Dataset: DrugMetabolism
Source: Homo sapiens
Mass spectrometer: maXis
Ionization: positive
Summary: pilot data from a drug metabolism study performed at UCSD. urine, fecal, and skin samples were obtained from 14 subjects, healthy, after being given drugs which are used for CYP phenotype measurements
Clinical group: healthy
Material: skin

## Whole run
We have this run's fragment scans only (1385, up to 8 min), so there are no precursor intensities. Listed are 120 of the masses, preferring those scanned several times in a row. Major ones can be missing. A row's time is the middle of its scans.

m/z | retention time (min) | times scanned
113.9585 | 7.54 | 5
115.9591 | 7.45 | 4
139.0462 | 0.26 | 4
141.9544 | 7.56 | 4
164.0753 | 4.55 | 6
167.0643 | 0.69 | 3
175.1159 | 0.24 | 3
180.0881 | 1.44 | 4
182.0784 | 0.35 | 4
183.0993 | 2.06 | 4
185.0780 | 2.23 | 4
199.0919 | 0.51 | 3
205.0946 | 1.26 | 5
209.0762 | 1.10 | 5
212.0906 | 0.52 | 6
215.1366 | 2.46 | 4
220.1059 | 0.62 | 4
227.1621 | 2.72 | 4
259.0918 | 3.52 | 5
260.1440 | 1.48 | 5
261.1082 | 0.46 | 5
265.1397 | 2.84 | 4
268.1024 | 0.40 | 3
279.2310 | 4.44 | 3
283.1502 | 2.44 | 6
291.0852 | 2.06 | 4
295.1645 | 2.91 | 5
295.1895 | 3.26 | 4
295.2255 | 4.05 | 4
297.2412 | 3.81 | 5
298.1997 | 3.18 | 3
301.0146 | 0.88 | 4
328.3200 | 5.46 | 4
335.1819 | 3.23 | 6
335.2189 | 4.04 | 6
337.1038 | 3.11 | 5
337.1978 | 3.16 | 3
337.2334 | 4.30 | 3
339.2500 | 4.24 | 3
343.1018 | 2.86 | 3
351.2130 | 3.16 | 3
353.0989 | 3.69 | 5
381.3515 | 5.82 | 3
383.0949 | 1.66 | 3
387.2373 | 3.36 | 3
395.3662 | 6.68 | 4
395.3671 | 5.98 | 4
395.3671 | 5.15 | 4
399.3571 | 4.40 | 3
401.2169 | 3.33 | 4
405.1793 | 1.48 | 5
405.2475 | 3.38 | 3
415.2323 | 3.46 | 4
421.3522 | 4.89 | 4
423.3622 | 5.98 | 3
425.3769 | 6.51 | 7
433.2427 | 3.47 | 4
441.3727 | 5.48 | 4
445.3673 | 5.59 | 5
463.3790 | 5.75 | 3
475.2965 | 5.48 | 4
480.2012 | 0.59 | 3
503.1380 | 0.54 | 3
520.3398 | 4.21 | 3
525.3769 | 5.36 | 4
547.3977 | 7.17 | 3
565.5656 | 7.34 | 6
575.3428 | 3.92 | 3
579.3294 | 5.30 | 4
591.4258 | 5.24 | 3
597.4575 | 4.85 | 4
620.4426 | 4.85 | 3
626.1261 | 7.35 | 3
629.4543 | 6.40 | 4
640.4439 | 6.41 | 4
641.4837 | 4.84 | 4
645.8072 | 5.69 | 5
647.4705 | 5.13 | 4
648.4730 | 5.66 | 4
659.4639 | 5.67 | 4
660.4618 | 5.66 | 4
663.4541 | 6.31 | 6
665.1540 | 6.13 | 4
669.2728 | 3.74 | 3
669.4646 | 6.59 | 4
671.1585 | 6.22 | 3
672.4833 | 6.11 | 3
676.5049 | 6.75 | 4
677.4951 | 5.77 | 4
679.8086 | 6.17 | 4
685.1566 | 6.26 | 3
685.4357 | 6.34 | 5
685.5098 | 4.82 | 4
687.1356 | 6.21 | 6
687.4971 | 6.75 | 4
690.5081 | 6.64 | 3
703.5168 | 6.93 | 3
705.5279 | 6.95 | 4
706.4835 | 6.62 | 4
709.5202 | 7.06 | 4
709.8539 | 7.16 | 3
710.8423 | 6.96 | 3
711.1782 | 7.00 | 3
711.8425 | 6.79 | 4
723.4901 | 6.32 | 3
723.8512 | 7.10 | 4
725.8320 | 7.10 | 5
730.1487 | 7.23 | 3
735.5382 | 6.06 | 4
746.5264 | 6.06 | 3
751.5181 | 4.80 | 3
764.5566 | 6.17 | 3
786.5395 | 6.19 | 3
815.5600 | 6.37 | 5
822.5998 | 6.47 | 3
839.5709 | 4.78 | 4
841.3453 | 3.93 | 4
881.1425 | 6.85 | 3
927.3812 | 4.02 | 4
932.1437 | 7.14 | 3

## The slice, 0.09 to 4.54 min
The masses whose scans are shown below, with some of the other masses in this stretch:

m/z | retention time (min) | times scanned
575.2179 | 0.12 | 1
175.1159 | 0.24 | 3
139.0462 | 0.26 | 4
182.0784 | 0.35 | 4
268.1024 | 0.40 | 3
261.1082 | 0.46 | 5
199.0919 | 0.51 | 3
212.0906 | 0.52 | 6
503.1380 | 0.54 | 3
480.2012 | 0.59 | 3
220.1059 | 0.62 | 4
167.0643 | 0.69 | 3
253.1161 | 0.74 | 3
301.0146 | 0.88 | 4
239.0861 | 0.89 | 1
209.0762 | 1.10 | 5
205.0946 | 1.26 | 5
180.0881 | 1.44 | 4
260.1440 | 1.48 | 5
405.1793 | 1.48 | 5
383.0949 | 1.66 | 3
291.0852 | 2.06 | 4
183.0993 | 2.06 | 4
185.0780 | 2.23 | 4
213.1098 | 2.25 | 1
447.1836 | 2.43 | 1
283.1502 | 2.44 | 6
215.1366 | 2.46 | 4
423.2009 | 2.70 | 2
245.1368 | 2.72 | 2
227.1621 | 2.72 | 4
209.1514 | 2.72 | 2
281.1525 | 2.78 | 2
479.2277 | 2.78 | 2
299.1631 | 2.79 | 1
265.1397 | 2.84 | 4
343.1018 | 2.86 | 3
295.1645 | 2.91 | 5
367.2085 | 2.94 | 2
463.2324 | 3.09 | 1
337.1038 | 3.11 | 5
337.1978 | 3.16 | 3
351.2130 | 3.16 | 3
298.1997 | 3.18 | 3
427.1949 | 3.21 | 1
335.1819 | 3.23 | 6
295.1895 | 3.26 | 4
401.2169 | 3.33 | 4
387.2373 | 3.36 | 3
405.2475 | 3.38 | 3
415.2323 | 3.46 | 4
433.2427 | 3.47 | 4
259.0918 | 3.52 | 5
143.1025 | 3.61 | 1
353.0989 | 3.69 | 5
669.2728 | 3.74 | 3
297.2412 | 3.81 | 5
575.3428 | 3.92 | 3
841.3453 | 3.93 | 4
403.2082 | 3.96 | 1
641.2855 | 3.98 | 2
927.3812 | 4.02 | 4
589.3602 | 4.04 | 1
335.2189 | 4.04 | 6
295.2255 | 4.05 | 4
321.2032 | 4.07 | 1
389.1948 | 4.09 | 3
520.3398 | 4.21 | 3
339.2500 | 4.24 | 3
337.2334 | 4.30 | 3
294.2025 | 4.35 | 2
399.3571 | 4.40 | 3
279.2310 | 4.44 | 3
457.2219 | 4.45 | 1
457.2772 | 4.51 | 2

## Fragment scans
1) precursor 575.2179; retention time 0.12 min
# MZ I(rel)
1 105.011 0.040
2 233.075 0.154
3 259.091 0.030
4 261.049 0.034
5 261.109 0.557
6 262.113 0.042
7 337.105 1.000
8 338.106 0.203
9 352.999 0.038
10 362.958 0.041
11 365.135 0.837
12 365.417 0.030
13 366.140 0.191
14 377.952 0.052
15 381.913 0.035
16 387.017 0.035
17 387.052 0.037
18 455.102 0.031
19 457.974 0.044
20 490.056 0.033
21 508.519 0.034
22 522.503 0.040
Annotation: Tentative composition C31H36NaO9+. A better scan would help confirm this. (p = 0.70)

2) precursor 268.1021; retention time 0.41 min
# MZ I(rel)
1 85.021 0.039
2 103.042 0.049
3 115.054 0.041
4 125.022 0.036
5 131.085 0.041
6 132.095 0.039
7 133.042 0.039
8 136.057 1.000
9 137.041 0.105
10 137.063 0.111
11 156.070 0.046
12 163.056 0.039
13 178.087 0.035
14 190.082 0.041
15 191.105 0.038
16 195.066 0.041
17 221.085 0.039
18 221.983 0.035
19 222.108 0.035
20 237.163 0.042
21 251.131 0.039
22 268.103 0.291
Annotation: [M+H]+ of C10H13N5O4, probably Adenosine, Nc1ncnc2c1ncn2C1OC(CO)C(O)C1O. (p = 0.76).
Ranked candidates for C10H13N5O4 [M+H]+:
Adenosine, Nc1ncnc2c1ncn2C1OC(CO)C(O)C1O (0.76)
other (0.24)
Assigned peaks:
190.082: C6H12N3O4+ (C4H2N2 lost)
268.103: precursor

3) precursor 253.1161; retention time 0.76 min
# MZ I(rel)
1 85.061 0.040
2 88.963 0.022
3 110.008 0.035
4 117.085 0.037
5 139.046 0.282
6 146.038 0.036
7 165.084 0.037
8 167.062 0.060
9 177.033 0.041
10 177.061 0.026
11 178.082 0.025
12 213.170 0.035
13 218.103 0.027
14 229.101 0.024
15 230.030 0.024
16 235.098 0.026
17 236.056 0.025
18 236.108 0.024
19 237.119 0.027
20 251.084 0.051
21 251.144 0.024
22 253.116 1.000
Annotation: Tentative composition C12H17N2O4+. A better scan would help confirm this.

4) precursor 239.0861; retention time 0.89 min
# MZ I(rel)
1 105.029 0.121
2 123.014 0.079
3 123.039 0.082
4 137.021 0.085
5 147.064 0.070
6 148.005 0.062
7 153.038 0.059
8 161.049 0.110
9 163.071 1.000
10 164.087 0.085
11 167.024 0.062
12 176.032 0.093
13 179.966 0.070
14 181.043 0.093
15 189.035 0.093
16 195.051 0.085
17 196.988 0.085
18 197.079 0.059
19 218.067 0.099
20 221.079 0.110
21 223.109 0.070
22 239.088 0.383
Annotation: Tentative formulas, best first: C7H15N2O7+ 0.18. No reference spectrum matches.

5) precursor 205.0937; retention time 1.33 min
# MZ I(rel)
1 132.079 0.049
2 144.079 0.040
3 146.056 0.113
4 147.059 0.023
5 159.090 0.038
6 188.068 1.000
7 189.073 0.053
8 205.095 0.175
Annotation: Precursor loses NH3 to 188.068. Tentative formulas, best first: C9H14N2NaO2+ 0.27; C9H12F3N2+ 0.22. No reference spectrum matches.

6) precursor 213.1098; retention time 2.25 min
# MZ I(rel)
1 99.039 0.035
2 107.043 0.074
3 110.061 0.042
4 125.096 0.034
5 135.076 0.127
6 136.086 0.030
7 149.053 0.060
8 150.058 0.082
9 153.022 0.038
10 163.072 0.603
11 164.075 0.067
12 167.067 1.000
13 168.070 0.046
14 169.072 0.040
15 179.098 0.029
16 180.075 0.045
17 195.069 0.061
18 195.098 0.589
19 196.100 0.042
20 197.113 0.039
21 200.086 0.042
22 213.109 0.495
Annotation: Tentative composition C11H17O4+. A better scan would help confirm this. Much of the strong signal is not assigned to this ion.

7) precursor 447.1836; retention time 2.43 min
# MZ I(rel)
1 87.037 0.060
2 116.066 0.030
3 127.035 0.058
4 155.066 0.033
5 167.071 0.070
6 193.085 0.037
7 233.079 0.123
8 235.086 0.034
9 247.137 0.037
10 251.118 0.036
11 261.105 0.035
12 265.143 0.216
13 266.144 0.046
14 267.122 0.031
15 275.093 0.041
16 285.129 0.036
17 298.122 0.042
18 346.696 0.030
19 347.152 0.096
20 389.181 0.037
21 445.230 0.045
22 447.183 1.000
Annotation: Precursor loses C6H10O5 to 285.129, C6H12O6 to 267.122. No formula scored well. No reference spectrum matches.

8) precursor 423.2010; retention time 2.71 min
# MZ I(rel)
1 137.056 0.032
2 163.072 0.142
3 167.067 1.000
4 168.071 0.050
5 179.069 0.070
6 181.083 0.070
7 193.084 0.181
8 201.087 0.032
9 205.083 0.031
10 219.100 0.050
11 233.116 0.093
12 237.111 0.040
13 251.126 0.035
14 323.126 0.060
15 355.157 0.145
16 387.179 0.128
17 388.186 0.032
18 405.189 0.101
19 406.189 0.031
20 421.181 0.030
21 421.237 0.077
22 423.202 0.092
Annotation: Ion formula C22H31O8+; adduct and structure open. Much of the strong signal is not assigned to this ion.

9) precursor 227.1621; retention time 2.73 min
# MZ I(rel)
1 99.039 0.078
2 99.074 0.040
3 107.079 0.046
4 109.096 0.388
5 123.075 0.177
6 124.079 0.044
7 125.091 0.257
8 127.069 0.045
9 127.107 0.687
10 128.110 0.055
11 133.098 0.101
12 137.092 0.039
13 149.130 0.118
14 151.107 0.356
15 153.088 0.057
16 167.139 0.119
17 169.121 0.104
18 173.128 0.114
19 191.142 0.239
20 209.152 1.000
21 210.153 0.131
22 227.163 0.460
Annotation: Likely formula C13H22O3 ([M+H]+, ion C13H23O3+). Much of the strong signal is not assigned to this ion.

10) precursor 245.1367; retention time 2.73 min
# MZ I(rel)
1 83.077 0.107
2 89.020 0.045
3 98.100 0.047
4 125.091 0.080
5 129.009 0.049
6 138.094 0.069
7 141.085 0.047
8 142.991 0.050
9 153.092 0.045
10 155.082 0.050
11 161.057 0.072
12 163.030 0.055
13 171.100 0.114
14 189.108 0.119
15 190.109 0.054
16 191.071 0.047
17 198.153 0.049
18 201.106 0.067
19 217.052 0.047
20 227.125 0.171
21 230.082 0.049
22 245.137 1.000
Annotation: Tentative composition C12H21O5+. A better scan would help confirm this.

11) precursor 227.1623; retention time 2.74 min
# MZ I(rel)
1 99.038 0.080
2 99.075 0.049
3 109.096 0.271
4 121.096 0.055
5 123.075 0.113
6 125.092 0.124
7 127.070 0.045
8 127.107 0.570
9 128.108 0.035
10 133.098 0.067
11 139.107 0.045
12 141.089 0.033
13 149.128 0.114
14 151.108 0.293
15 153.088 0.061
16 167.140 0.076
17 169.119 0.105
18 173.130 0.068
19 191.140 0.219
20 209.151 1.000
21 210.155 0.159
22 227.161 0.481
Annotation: Ion formula C13H23O3+; adduct and structure open. A better scan would help confirm this. Much of the strong signal is not assigned to this ion.

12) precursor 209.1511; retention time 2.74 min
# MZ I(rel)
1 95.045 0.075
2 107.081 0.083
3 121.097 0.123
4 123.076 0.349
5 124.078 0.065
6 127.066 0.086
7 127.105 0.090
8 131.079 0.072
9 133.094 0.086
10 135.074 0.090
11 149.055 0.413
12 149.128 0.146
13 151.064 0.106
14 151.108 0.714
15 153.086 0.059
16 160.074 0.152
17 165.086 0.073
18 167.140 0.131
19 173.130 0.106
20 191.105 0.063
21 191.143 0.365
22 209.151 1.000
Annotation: Appears at about the same time as scan 9, and together they fit one molecule, C13H22O3, as [M+H]+ there and [M+H-H2O]+ here. The ion is then C13H21O2+.

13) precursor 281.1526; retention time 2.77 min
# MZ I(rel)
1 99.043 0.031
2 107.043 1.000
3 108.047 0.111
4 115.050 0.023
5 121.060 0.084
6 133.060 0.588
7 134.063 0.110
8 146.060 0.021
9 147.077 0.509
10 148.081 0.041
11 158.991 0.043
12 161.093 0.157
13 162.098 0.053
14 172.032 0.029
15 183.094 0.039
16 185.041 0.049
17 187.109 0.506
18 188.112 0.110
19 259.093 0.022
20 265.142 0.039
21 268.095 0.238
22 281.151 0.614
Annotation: Tentative composition C19H21O2+. Another ion of the same compound would help confirm this. Much of the strong signal is not assigned to this ion.

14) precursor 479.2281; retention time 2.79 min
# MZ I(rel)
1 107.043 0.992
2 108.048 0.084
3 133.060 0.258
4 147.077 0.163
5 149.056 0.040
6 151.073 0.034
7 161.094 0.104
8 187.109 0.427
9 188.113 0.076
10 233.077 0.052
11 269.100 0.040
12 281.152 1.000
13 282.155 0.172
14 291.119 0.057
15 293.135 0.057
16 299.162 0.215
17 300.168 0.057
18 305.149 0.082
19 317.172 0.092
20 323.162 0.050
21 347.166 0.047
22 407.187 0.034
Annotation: [M+H]+ of C25H34O9; a weak lead is OCC1OC(OC(CCc2ccc(O)cc2)CC(O)CCc2ccc(O)cc2)C(O)C(O)C1O or something close to it. (p = 0.52). Likely class: Diarylheptanoids.
Ranked candidates for C25H34O9 [M+H]+:
OCC1OC(OC(CCc2ccc(O)cc2)CC(O)CCc2ccc(O)cc2)C(O)C(O)C1O (0.32)
OCC1OC(OC(CCc2ccc(O)cc2)C(O)CCCc2ccc(O)cc2)C(O)C(O)C1O (0.04)
other (0.64)
Assigned peaks:
161.094: C11H13O+
187.109: C13H15O+
233.077: C13H13O4+
281.152: C19H21O2+
291.119: C16H19O5+
293.135: C16H21O5+
299.162: C19H23O3+
317.172: C19H25O4+

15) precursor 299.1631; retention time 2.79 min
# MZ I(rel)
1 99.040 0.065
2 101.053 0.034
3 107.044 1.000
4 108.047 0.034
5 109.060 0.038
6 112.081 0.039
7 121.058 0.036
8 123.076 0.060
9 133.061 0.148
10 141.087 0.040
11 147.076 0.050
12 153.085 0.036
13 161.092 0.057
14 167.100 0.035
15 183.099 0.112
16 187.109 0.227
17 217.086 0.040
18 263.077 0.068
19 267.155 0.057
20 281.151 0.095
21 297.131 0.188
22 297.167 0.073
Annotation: Likely formula C19H22O3 ([M+H]+, ion C19H23O3+). Much of the strong signal is not assigned to this ion.

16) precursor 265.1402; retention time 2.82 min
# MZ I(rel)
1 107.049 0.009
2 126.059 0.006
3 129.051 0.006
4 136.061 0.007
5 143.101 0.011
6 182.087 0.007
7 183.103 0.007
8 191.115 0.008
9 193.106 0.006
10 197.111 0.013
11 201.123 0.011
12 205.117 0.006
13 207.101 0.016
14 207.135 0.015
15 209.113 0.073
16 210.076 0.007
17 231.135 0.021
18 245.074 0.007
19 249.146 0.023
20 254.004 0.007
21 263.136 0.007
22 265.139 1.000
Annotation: Tentative composition C15H21O4+. A better scan would help confirm this.

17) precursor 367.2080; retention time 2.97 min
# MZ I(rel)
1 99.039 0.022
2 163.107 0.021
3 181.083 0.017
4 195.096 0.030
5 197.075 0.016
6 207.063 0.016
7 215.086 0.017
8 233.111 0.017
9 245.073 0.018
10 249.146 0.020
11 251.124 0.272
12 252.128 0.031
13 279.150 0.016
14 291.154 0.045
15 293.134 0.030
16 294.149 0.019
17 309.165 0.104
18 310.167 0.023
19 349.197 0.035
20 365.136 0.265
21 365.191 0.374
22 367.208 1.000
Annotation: Tentative composition C20H31O6+. A better scan would help confirm this.

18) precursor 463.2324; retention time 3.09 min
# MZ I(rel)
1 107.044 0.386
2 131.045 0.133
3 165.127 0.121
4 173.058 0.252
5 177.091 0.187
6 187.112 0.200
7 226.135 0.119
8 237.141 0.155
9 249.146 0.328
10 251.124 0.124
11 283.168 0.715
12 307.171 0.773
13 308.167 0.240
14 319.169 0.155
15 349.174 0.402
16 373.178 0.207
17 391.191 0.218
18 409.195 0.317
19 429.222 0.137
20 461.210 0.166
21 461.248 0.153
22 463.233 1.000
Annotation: Likely formula C25H34O8 ([M+H]+, ion C25H35O8+). A better scan would help confirm this. (p = 0.92).
Assigned peaks:
165.127: C11H17O+
173.058: C11H9O2+
177.091: C11H13O2+
187.112: C13H15O+
249.146: C15H21O3+
283.168: C19H23O2+
307.171: C14H27O7+
319.169: C22H23O2+
373.178: C25H25O3+
391.191: C25H27O4+
409.195: C25H29O5+ (3 H2O lost)
463.233: precursor

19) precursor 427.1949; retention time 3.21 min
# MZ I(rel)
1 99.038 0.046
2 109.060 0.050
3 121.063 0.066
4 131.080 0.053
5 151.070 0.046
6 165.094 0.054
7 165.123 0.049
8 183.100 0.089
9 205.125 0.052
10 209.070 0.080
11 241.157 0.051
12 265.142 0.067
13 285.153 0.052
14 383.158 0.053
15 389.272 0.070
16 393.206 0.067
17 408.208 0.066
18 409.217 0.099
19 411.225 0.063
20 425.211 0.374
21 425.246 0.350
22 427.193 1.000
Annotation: Precursor loses H2S to 393.206, C6H10O5 to 265.142. No formula scored well. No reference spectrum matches.

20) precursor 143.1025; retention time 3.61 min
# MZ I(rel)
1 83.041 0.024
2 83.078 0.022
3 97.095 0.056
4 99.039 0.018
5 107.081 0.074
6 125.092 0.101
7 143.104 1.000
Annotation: Tentative composition C6H16NaO2+. A better scan would help confirm this. (p = 0.57).
Assigned peaks:
125.092: C6H14NaO+ (H2O lost)
143.104: precursor

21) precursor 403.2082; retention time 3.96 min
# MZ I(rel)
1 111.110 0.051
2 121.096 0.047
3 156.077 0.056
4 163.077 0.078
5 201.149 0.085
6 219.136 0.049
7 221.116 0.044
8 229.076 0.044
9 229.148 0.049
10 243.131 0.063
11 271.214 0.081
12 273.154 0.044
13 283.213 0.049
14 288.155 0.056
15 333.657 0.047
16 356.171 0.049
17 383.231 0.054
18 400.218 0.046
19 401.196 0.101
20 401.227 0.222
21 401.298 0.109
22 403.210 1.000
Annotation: Low-mass fragments fit 121.096 C4H13N2O2+. No formula scored well. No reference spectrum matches.

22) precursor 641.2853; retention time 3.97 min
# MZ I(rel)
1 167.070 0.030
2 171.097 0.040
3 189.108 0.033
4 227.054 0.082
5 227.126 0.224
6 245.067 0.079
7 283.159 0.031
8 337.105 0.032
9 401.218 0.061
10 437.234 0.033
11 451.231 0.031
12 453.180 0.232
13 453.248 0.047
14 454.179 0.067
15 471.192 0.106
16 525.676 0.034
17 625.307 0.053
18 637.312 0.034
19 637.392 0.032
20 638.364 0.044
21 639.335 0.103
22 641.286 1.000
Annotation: Tentative composition C30H50KO12+. Another ion of the same compound would help confirm this.

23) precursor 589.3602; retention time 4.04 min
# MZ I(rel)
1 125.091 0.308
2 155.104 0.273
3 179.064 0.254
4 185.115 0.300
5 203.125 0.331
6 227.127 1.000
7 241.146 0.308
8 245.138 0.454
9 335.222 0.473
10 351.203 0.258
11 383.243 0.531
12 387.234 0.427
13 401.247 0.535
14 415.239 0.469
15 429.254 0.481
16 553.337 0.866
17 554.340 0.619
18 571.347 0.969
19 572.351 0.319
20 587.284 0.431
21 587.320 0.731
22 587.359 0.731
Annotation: Precursor loses H2O to 571.347, 2 H2O to 553.337. Tentative formulas, best first: C31H49N4O7+ 0.13. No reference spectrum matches.

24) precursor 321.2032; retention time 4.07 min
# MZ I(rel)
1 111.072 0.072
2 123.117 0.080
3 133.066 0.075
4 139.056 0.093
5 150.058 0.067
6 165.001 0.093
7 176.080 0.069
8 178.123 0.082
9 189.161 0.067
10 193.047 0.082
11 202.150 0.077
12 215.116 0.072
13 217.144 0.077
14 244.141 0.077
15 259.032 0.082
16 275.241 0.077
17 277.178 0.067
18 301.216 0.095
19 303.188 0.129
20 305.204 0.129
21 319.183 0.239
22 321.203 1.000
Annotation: Precursor loses C5H8O4 to 189.161. Low-mass fragments fit 123.117 C9H15+. No formula scored well. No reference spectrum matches.

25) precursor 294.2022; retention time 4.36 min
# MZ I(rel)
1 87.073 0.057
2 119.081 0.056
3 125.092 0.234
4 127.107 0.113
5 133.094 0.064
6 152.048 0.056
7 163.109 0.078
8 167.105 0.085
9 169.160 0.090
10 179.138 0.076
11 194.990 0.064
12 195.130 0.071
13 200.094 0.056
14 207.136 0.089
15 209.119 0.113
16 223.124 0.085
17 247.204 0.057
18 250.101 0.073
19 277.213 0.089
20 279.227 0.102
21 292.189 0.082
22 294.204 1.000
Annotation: Tentative composition C15H29NNaO3+. Another ion of the same compound would help confirm this.

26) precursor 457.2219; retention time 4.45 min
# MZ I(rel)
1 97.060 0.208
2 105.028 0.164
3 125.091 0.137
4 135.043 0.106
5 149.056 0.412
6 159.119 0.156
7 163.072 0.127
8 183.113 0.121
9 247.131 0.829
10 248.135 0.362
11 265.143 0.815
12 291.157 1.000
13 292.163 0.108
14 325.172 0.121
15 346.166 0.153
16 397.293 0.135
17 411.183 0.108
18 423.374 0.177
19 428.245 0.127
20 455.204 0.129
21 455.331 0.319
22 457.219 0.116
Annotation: Tentative composition C26H33O7+. This spectrum alone may not be enough to confirm it.

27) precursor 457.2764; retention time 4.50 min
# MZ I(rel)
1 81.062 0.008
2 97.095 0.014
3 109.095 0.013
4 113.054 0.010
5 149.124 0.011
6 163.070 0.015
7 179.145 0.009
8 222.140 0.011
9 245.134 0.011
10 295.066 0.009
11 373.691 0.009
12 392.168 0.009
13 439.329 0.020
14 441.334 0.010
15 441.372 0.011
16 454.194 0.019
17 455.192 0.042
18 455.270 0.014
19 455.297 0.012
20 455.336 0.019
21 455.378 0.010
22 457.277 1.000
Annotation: Tentative composition C22H42NaO8+. Another ion of the same compound would help confirm this.

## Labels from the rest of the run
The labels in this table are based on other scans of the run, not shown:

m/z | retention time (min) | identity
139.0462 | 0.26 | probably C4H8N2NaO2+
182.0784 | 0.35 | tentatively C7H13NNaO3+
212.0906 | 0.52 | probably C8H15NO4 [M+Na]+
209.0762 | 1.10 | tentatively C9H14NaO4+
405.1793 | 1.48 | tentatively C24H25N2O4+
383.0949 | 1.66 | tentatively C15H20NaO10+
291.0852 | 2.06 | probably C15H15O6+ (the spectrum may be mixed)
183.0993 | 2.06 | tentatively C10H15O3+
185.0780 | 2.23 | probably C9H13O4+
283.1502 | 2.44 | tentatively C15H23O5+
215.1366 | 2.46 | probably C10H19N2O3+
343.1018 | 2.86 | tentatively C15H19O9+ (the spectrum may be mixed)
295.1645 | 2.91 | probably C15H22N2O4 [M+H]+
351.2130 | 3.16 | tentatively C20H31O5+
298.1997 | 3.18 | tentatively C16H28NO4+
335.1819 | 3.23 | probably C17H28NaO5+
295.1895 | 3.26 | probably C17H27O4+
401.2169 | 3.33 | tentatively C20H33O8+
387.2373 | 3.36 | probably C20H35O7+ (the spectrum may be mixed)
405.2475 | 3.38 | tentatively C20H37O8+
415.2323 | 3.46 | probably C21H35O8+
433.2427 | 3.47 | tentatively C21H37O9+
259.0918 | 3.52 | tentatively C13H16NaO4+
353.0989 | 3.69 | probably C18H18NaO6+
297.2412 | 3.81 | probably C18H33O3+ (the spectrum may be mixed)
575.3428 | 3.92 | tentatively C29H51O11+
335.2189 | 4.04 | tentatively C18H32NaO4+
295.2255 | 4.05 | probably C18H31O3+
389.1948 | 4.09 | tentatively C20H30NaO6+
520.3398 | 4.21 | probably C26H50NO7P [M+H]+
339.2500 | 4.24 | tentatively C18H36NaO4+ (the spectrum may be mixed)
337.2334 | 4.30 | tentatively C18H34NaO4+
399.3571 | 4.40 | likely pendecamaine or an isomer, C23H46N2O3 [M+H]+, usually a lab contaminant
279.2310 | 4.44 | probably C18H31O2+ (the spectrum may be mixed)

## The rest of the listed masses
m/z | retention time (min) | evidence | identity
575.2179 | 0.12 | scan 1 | tentatively C31H36NaO9+
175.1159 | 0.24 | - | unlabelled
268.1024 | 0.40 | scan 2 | likely Adenosine, C10H13N5O4 [M+H]+
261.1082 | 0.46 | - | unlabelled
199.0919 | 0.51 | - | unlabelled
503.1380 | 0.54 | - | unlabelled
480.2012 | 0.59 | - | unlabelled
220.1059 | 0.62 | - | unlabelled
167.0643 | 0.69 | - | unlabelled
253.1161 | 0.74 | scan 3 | tentatively C12H17N2O4+
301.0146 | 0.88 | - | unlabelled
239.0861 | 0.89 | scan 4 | unlabelled
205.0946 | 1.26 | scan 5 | unlabelled
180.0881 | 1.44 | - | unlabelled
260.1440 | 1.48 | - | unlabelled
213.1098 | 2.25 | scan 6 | tentatively C11H17O4+ (the spectrum may be mixed)
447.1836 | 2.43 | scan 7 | unlabelled
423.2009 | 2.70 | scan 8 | probably C22H31O8+ (the spectrum may be mixed)
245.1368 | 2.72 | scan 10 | tentatively C12H21O5+
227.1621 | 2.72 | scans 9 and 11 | probably C13H22O3 [M+H]+ (the spectrum may be mixed)
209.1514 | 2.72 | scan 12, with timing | probably [M+H-H2O]+ of the molecule that gives 227.1621 (C13H22O3)
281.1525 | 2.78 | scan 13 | tentatively C19H21O2+ (the spectrum may be mixed)
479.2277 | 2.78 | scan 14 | tentatively OCC1OC(OC(CCc2ccc(O)cc2)CC(O)CCc2ccc(O)cc2)C(O)C(O)C1O or an isomer, C25H34O9 [M+H]+
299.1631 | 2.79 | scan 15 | probably C19H22O3 [M+H]+ (the spectrum may be mixed)
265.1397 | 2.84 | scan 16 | tentatively C15H21O4+
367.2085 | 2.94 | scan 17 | tentatively C20H31O6+
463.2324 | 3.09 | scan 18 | probably C25H34O8 [M+H]+
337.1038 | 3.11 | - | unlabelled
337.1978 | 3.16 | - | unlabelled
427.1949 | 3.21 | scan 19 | unlabelled
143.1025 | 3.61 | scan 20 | tentatively C6H16NaO2+
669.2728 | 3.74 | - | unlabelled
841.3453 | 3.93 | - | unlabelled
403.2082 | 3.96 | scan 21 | unlabelled
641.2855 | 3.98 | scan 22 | tentatively C30H50KO12+
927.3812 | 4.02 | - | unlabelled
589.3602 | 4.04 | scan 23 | unlabelled
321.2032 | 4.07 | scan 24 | unlabelled
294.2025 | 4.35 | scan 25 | tentatively C15H29NNaO3+
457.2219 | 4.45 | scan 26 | tentatively C26H33O7+
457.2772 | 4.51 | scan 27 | tentatively C22H42NaO8+

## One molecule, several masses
- At 2.72 min, 2 masses probably come from one molecule, C13H22O3: 227.1621 [M+H]+ and 209.1514 [M+H-H2O]+.